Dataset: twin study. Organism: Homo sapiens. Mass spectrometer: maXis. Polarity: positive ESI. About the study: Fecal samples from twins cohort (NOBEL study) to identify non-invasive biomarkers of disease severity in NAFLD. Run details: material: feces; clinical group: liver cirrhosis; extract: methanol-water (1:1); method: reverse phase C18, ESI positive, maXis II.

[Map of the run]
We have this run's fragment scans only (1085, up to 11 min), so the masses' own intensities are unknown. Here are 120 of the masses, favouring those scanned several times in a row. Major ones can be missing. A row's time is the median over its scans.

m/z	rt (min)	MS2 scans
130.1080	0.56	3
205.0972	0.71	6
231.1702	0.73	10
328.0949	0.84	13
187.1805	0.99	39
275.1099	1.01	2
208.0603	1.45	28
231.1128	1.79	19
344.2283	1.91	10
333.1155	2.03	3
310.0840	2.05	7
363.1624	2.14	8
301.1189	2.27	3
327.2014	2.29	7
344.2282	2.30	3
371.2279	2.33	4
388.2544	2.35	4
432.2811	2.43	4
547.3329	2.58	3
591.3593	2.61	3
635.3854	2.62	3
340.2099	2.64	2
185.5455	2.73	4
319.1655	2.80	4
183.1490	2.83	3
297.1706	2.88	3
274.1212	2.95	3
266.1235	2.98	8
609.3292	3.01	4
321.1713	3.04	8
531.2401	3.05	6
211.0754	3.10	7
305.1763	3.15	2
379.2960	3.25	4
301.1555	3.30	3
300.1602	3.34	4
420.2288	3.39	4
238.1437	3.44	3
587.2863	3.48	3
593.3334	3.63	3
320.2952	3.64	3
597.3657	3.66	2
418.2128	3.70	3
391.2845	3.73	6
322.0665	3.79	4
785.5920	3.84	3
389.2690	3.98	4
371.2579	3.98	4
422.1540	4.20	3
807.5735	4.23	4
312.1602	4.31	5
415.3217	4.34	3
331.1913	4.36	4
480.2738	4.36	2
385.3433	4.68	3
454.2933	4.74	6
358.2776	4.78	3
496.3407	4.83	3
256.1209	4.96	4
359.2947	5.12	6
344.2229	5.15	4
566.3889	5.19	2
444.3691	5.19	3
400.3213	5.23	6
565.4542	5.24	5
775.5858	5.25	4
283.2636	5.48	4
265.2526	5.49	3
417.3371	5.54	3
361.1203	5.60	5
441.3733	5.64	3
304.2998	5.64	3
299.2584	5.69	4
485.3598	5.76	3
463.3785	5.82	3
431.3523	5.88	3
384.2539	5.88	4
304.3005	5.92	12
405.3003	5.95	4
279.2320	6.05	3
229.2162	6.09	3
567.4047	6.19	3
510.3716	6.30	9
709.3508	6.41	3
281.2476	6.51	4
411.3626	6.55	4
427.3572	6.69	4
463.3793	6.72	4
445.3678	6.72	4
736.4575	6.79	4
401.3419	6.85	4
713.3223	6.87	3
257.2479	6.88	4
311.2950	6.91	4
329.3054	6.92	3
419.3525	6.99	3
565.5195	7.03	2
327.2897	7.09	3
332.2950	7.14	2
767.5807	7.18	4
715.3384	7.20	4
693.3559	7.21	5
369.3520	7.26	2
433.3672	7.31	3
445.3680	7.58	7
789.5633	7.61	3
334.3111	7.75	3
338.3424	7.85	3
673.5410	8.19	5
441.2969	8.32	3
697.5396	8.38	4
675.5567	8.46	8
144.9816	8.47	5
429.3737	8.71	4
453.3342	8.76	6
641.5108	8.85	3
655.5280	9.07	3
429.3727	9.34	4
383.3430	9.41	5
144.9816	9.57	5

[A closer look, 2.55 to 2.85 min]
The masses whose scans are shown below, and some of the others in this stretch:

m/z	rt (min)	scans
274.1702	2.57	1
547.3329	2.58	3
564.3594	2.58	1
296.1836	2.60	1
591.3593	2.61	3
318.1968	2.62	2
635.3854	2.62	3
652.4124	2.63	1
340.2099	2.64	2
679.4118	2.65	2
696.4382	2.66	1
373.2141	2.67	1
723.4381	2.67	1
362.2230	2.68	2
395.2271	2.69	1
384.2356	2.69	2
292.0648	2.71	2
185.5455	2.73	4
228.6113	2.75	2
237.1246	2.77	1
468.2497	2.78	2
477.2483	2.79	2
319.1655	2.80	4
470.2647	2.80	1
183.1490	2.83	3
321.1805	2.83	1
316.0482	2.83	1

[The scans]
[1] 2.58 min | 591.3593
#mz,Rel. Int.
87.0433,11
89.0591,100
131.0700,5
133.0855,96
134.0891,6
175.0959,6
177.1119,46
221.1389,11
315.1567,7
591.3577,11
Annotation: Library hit: HO-PEG13-OH; C26H54O14; [M+H]+; OCCOCCOCCOCCOCCOCCOCCOCCOCCOCCOCCOCCOCCO.
Annotated peaks:
  591.3577 = C26H55O14+ precursor
  315.1567 = C19H23O4+
  177.1119 = C8H17O4+ (*CCOCCOCCOCCO)
  175.0959 = C8H15O4+
  133.0855 = C6H13O3+ (*CCOCCOCCO)
  131.0700 = C6H11O3+
  89.0591 = C4H9O2+ (*CCOCCO)
  87.0433 = C4H7O2+

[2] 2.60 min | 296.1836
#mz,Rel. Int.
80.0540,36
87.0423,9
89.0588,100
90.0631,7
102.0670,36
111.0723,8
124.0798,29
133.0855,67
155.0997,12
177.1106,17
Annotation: Low-mass fragments fit 133.0855 C6H13O3+, 89.0588 C4H9O2+. Possible markers: 133.0855 (polyethylene glycol unit), 89.0588 (polyethylene glycol unit).

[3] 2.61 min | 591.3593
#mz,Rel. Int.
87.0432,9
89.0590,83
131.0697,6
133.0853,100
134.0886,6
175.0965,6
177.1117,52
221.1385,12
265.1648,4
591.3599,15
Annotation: HO-PEG13-OH, C26H54O14, [M+H]+, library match (level 2). SMILES OCCOCCOCCOCCOCCOCCOCCOCCOCCOCCOCCOCCOCCO.
Annotated peaks:
  591.3599 = C26H55O14+ precursor
  177.1117 = C8H17O4+ (*CCOCCOCCOCCO)
  175.0965 = C8H15O4+
  133.0853 = C6H13O3+ (*CCOCCOCCO)
  131.0697 = C6H11O3+
  89.0590 = C4H9O2+ (*CCOCCO)
  87.0432 = C4H7O2+

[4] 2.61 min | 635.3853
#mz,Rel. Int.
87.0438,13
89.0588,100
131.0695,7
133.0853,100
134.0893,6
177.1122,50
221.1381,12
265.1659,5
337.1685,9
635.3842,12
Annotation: Likely HO-PEG14-OH, OCCOCCOCCOCCOCCOCCOCCOCCOCCOCCOCCOCCOCCOCCO (C28H58O15, [M+H]+).
Possible structures for C28H58O15 [M+H]+ (probability):
  HO-PEG14-OH, OCCOCCOCCOCCOCCOCCOCCOCCOCCOCCOCCOCCOCCOCCO: 0.81
  something else: 0.19
Annotated peaks:
  635.3842 = C28H59O15+ precursor
  221.1381 = C10H21O5+ (*CCOCCOCCOCCOCCO)
  133.0853 = C6H13O3+ (*CCOCCOCCO)
  131.0695 = C6H11O3+
  89.0588 = C4H9O2+ (*CCOCCO)
  87.0438 = C4H7O2+

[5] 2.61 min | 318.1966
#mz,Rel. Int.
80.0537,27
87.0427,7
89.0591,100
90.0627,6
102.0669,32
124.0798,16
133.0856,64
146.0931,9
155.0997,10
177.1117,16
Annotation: Low-mass fragments fit 89.0591 C4H9O2+. Possible markers: 89.0591 (polyethylene glycol unit).

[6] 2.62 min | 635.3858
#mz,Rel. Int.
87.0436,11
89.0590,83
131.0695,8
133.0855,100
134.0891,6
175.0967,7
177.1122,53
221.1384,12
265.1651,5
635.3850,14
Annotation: Likely HO-PEG14-OH, OCCOCCOCCOCCOCCOCCOCCOCCOCCOCCOCCOCCOCCOCCO (C28H58O15, [M+H]+). Likely class: Organooxygen compounds.
Possible structures for C28H58O15 [M+H]+ (probability):
  HO-PEG14-OH, OCCOCCOCCOCCOCCOCCOCCOCCOCCOCCOCCOCCOCCOCCO: 0.81
  something else: 0.19
Annotated peaks:
  635.3850 = C28H59O15+ precursor
  221.1384 = C10H21O5+ (*CCOCCOCCOCCOCCO)
  133.0855 = C6H13O3+ (*CCOCCOCCO)
  131.0695 = C6H11O3+
  89.0590 = C4H9O2+ (*CCOCCO)
  87.0436 = C4H7O2+

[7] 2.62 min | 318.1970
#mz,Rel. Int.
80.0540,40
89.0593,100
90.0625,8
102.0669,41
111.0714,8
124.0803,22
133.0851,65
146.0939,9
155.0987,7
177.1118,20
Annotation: Low-mass fragments fit 89.0593 C4H9O2+. Possible markers: 89.0593 (polyethylene glycol unit).

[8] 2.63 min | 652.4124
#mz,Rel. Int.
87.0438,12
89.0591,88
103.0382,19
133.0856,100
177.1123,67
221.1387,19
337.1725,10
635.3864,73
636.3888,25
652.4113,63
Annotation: Appears at about the same time as scan 4, and together they fit one molecule, C28H58O15, as [M+H]+ there and [M+NH4]+ here. Likely HO-PEG14-OH, OCCOCCOCCOCCOCCOCCOCCOCCOCCOCCOCCOCCOCCOCCO (C28H58O15, [M+NH4]+).
Possible structures for C28H58O15 [M+NH4]+ (probability):
  HO-PEG14-OH, OCCOCCOCCOCCOCCOCCOCCOCCOCCOCCOCCOCCOCCOCCO: 0.85
  something else: 0.15
Annotated peaks:
  652.4113 = C28H62NO15+ precursor
  221.1387 = C13H19NO2+•
  133.0856 = C6H13O3+ (*CCOCCOCCO)
  103.0382 = C4H7O3+
  89.0591 = C4H9O2+ (*CCOCCO)
  87.0438 = C4H7O2+

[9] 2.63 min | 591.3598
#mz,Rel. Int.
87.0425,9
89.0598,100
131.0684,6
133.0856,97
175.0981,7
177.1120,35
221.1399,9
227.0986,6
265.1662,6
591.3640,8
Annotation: Likely HO-PEG13-OH, OCCOCCOCCOCCOCCOCCOCCOCCOCCOCCOCCOCCOCCO (C26H54O14, [M+H]+). A better scan would help confirm this.
Possible structures for C26H54O14 [M+H]+ (probability):
  HO-PEG13-OH, OCCOCCOCCOCCOCCOCCOCCOCCOCCOCCOCCOCCOCCO: 0.87
  something else: 0.13
Annotated peaks:
  177.1120 = C8H17O4+ (*CCOCCOCCOCCO)
  133.0856 = C6H13O3+ (*CCOCCOCCO)
  89.0598 = C4H9O2+ (*CCOCCO)

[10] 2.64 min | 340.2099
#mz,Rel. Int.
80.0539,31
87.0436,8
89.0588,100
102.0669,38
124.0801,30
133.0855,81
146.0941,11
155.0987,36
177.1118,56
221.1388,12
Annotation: Low-mass fragments fit 133.0855 C6H13O3+, 89.0588 C4H9O2+, 87.0436 C4H7O2+. Possible markers: 133.0855 (polyethylene glycol unit), 89.0588 (polyethylene glycol unit).

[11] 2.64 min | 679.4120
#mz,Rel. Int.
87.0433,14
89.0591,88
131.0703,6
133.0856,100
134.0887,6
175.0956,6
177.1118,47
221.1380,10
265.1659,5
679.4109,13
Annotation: Ion formula C30H63O16+; adduct and structure open. Likely class: Organooxygen compounds.
Annotated peaks:
  679.4109 = C30H63O16+ precursor
  221.1380 = C10H21O5+
  177.1118 = C8H17O4+
  175.0956 = C8H15O4+
  133.0856 = C6H13O3+
  131.0703 = C6H11O3+
  89.0591 = C4H9O2+
  87.0433 = C4H7O2+

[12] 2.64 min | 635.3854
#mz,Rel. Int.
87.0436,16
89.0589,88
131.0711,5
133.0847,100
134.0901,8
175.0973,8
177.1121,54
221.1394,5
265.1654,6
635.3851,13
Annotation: Likely HO-PEG14-OH, OCCOCCOCCOCCOCCOCCOCCOCCOCCOCCOCCOCCOCCOCCO (C28H58O15, [M+H]+).
Possible structures for C28H58O15 [M+H]+ (probability):
  HO-PEG14-OH, OCCOCCOCCOCCOCCOCCOCCOCCOCCOCCOCCOCCOCCOCCO: 0.80
  something else: 0.20
Annotated peaks:
  635.3851 = C28H59O15+ precursor
  177.1121 = C8H17O4+ (*CCOCCOCCOCCO)
  133.0847 = C6H13O3+ (*CCOCCOCCO)
  89.0589 = C4H9O2+ (*CCOCCO)
  87.0436 = C4H7O2+

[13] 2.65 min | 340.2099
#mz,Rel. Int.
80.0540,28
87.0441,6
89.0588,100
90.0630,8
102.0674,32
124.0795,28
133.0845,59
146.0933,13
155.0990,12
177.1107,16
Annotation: Low-mass fragments fit 89.0588 C4H9O2+, 87.0441 C4H7O2+. Possible markers: 89.0588 (polyethylene glycol unit).

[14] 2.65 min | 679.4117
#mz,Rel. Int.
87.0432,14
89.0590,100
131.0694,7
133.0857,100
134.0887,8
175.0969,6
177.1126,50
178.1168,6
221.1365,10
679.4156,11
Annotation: Tentatively HO-PEG15-OH, OCCOCCOCCOCCOCCOCCOCCOCCOCCOCCOCCOCCOCCOCCOCCO (C30H62O16, [M+H]+).
Possible structures for C30H62O16 [M+H]+ (probability):
  HO-PEG15-OH, OCCOCCOCCOCCOCCOCCOCCOCCOCCOCCOCCOCCOCCOCCOCCO: 0.69
  something else: 0.31
Annotated peaks:
  679.4156 = C30H63O16+ precursor
  221.1365 = C10H21O5+
  133.0857 = C6H13O3+
  131.0694 = C6H11O3+
  89.0590 = C4H9O2+
  87.0432 = C4H7O2+

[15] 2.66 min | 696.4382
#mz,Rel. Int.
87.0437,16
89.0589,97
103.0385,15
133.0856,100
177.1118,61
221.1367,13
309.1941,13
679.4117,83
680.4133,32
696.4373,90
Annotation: Appears at about the same time as scan 14, and the two masses fit one molecule, C30H62O16, as [M+H]+ there and [M+NH4]+ here. Likely HO-PEG15-OH, OCCOCCOCCOCCOCCOCCOCCOCCOCCOCCOCCOCCOCCOCCOCCO (C30H62O16, [M+NH4]+). Likely class: Organooxygen compounds.
Possible structures for C30H62O16 [M+NH4]+ (probability):
  HO-PEG15-OH, OCCOCCOCCOCCOCCOCCOCCOCCOCCOCCOCCOCCOCCOCCOCCO: 0.75
  something else: 0.25
Annotated peaks:
  696.4373 = C30H66NO16+ precursor
  221.1367 = C10H21O5+ (*CCOCCOCCOCCOCCO)
  177.1118 = C8H17O4+ (*CCOCCOCCOCCO)
  133.0856 = C6H13O3+ (*CCOCCOCCO)
  103.0385 = C4H7O3+
  89.0589 = C4H9O2+ (*CCOCCO)
  87.0437 = C4H7O2+

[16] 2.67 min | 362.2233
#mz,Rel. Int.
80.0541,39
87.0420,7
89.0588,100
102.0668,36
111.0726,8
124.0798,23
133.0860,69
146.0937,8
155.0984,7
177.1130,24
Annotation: Low-mass fragments fit 133.0860 C6H13O3+, 89.0588 C4H9O2+. Possible markers: 133.0860 (polyethylene glycol unit), 89.0588 (polyethylene glycol unit).

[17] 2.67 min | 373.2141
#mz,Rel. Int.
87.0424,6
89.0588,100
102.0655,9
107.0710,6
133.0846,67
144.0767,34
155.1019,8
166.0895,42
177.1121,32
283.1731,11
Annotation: Probably not a sample metabolite as such: magnesium adduct ion, MgC11H33N4O8+.

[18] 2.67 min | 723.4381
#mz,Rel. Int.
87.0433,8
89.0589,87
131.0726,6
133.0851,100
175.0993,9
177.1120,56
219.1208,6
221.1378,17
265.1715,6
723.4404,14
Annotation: Tentatively HO-PEG16-OH, OCCOCCOCCOCCOCCOCCOCCOCCOCCOCCOCCOCCOCCOCCOCCOCCO (C32H66O17, [M+H]+).
Possible structures for C32H66O17 [M+H]+ (probability):
  HO-PEG16-OH, OCCOCCOCCOCCOCCOCCOCCOCCOCCOCCOCCOCCOCCOCCOCCOCCO: 0.68
  something else: 0.32
Annotated peaks:
  723.4404 = C32H67O17+ precursor
  221.1378 = C10H21O5+
  219.1208 = C10H19O5+
  177.1120 = C8H17O4+
  133.0851 = C6H13O3+
  89.0589 = C4H9O2+
  87.0433 = C4H7O2+

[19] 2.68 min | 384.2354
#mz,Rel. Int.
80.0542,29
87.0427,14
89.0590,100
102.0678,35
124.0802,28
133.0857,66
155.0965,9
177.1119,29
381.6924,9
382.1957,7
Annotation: Low-mass fragments fit 133.0857 C6H13O3+, 89.0590 C4H9O2+. Possible markers: 133.0857 (polyethylene glycol unit), 89.0590 (polyethylene glycol unit).

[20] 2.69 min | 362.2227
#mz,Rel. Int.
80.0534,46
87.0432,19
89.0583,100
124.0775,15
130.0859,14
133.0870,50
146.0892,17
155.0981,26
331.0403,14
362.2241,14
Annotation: Low-mass fragments fit 130.0859 C6H12NO2+, 87.0432 C4H7O2+.

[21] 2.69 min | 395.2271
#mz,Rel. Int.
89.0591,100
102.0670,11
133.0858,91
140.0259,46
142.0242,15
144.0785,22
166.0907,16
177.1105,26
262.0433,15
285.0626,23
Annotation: Ion formula probably C18H35O9+.
Annotated peaks:
  177.1105 = C8H17O4+
  133.0858 = C6H13O3+
  89.0591 = C4H9O2+

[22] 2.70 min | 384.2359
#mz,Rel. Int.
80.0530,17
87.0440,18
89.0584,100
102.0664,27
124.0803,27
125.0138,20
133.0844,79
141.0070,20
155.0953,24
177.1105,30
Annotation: Low-mass fragments fit 87.0440 C4H7O2+.

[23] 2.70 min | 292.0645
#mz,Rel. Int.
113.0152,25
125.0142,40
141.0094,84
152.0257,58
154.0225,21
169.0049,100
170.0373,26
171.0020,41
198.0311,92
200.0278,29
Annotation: No annotation.

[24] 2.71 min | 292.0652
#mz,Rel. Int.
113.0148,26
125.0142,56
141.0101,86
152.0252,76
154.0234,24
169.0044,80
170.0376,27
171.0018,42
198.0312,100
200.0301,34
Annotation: Unassigned.

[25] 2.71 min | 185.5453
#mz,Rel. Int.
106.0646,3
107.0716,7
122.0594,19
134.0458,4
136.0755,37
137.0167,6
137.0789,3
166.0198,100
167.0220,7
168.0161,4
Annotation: Unassigned.

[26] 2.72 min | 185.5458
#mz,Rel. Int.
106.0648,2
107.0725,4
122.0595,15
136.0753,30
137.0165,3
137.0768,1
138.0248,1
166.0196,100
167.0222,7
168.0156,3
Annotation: Unassigned.

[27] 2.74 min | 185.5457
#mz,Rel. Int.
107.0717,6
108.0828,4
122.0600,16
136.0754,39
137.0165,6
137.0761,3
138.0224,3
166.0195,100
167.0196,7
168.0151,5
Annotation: Unknown.

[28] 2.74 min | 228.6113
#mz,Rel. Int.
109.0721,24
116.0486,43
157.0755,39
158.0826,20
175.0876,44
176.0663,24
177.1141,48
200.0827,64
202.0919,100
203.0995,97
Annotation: No annotation.

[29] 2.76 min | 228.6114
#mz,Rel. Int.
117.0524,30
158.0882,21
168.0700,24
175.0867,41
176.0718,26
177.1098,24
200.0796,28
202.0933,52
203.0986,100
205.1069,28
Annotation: Unknown.

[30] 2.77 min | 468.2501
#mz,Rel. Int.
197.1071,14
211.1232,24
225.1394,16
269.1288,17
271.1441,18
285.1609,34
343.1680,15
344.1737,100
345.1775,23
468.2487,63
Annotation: Ion formula probably C26H34N3O5+. Possibly formed in the source.
Annotated peaks:
  468.2487 = C26H34N3O5+ precursor
  344.1737 = C24H24O2+•
  343.1680 = C24H23O2+
  285.1609 = C22H21+
  271.1441 = C16H19N2O2+
  197.1071 = C13H13N2+

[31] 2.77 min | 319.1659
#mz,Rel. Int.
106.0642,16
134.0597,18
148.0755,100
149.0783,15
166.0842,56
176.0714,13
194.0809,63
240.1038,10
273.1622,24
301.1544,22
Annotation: Ion C17H23N2O4+, likely [M+H]+ of C17H22N2O4; structure open. A better scan would help confirm this.
Annotated peaks:
  301.1544 = C17H21N2O3+ (H2O lost)
  194.0809 = C10H12NO3+
  148.0755 = C9H10NO+
  134.0597 = C8H8NO+
  106.0642 = C7H8N+

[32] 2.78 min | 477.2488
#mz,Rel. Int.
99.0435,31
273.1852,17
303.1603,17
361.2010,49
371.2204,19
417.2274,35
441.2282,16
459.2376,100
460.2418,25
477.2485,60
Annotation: Ion C26H37O8+, likely [M+H]+ of C26H36O8; structure open.
Annotated peaks:
  477.2485 = C26H37O8+ precursor
  459.2376 = C26H35O7+ (H2O lost)
  371.2204 = C23H31O4+
  361.2010 = C21H29O5+
  99.0435 = C5H7O2+

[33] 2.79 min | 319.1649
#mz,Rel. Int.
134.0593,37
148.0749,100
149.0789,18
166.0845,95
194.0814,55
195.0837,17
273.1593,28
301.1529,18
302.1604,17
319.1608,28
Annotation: Ion C17H23N2O4+, likely [M+H]+ of C17H22N2O4; structure open.
Annotated peaks:
  319.1608 = C17H23N2O4+ precursor
  302.1604 = C17H22N2O3+•
  301.1529 = C17H21N2O3+ (H2O lost)
  273.1593 = C16H21N2O2+ (CH2O2 lost)
  166.0845 = C9H12NO2+
  148.0749 = C9H10NO+
  134.0593 = C8H8NO+

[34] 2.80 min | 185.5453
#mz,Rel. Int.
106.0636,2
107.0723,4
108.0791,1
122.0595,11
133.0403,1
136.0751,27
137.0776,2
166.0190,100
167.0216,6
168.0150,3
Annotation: No annotation.

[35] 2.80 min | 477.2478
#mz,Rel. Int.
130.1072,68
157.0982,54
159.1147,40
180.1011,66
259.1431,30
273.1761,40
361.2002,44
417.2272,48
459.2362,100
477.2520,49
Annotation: Ion formula C26H37O8+; adduct and structure open. A better scan would help confirm this. Some main peaks are unassigned, so the spectrum may be mixed.

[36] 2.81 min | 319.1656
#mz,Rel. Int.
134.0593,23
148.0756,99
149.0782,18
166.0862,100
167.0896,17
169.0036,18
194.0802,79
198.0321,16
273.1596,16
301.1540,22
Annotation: Ion C17H23N2O4+, likely [M+H]+ of C17H22N2O4; structure open.
Annotated peaks:
  301.1540 = C17H21N2O3+ (H2O lost)
  273.1596 = C16H21N2O2+ (CH2O2 lost)
  194.0802 = C10H12NO3+
  166.0862 = C9H12NO2+
  148.0756 = C9H10NO+
  134.0593 = C8H8NO+

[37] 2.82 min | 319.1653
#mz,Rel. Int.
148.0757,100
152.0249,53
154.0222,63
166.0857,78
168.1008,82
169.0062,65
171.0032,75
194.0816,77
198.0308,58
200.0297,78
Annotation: Ion C17H23N2O4+, likely [M+H]+ of C17H22N2O4; structure open.

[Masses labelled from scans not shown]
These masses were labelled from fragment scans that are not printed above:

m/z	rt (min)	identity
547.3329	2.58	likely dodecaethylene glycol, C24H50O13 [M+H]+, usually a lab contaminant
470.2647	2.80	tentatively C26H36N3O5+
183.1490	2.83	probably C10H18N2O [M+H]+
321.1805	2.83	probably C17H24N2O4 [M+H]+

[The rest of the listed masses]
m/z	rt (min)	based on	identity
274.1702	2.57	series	probably a PEG-type polymer or detergent, in a series with steps of C2H4O
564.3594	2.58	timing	probably [M+NH4]+ of the molecule that gives 547.3329 (likely dodecaethylene glycol), usually a lab contaminant
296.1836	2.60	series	probably a PEG-type polymer or detergent, in a series with steps of C2H4O
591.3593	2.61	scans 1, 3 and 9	putatively HO-PEG13-OH, C26H54O14 [M+H]+, usually a lab contaminant
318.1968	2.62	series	probably a PEG-type polymer or detergent, in a series with steps of C2H4O
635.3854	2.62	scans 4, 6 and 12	likely HO-PEG14-OH, C28H58O15 [M+H]+, usually a lab contaminant
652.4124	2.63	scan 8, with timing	probably [M+NH4]+ of the molecule that gives 635.3854 (likely HO-PEG14-OH), usually a lab contaminant
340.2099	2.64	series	probably a PEG-type polymer or detergent, in a series with steps of C2H4O
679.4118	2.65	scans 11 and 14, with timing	probably [M+H]+ of the molecule that gives 696.4382 (likely HO-PEG15-OH), usually a lab contaminant
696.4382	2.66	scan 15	likely HO-PEG15-OH, C30H62O16 [M+NH4]+, usually a lab contaminant
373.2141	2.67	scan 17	probably a magnesium adduct ion
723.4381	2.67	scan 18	tentatively HO-PEG16-OH, C32H66O17 [M+H]+, usually a lab contaminant
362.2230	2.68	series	probably a PEG-type polymer or detergent, in a series with steps of C2H4O
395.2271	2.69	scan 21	tentatively C18H35O9+
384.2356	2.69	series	probably a PEG-type polymer or detergent, in a series with steps of C2H4O
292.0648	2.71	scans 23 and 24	unlabelled
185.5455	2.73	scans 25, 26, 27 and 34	unlabelled
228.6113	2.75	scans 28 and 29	unlabelled
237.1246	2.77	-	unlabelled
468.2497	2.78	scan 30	tentatively C26H34N3O5+
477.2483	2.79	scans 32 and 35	probably C26H36O8 [M+H]+
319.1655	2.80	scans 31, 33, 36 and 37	probably C17H22N2O4 [M+H]+
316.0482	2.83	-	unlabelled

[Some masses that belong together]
- At 2.58 min, 2 masses probably come from one molecule, likely dodecaethylene glycol (C24H50O13), usually a lab contaminant: 547.3329 [M+H]+ and 564.3594 [M+NH4]+.
- At 2.62 min, 2 masses probably come from one molecule, likely HO-PEG14-OH (C28H58O15), usually a lab contaminant: 635.3854 [M+H]+ and 652.4124 [M+NH4]+.
- At 2.66 min, 2 masses probably come from one molecule, likely HO-PEG15-OH (C30H62O16), usually a lab contaminant: 696.4382 [M+NH4]+ and 679.4118 [M+H]+.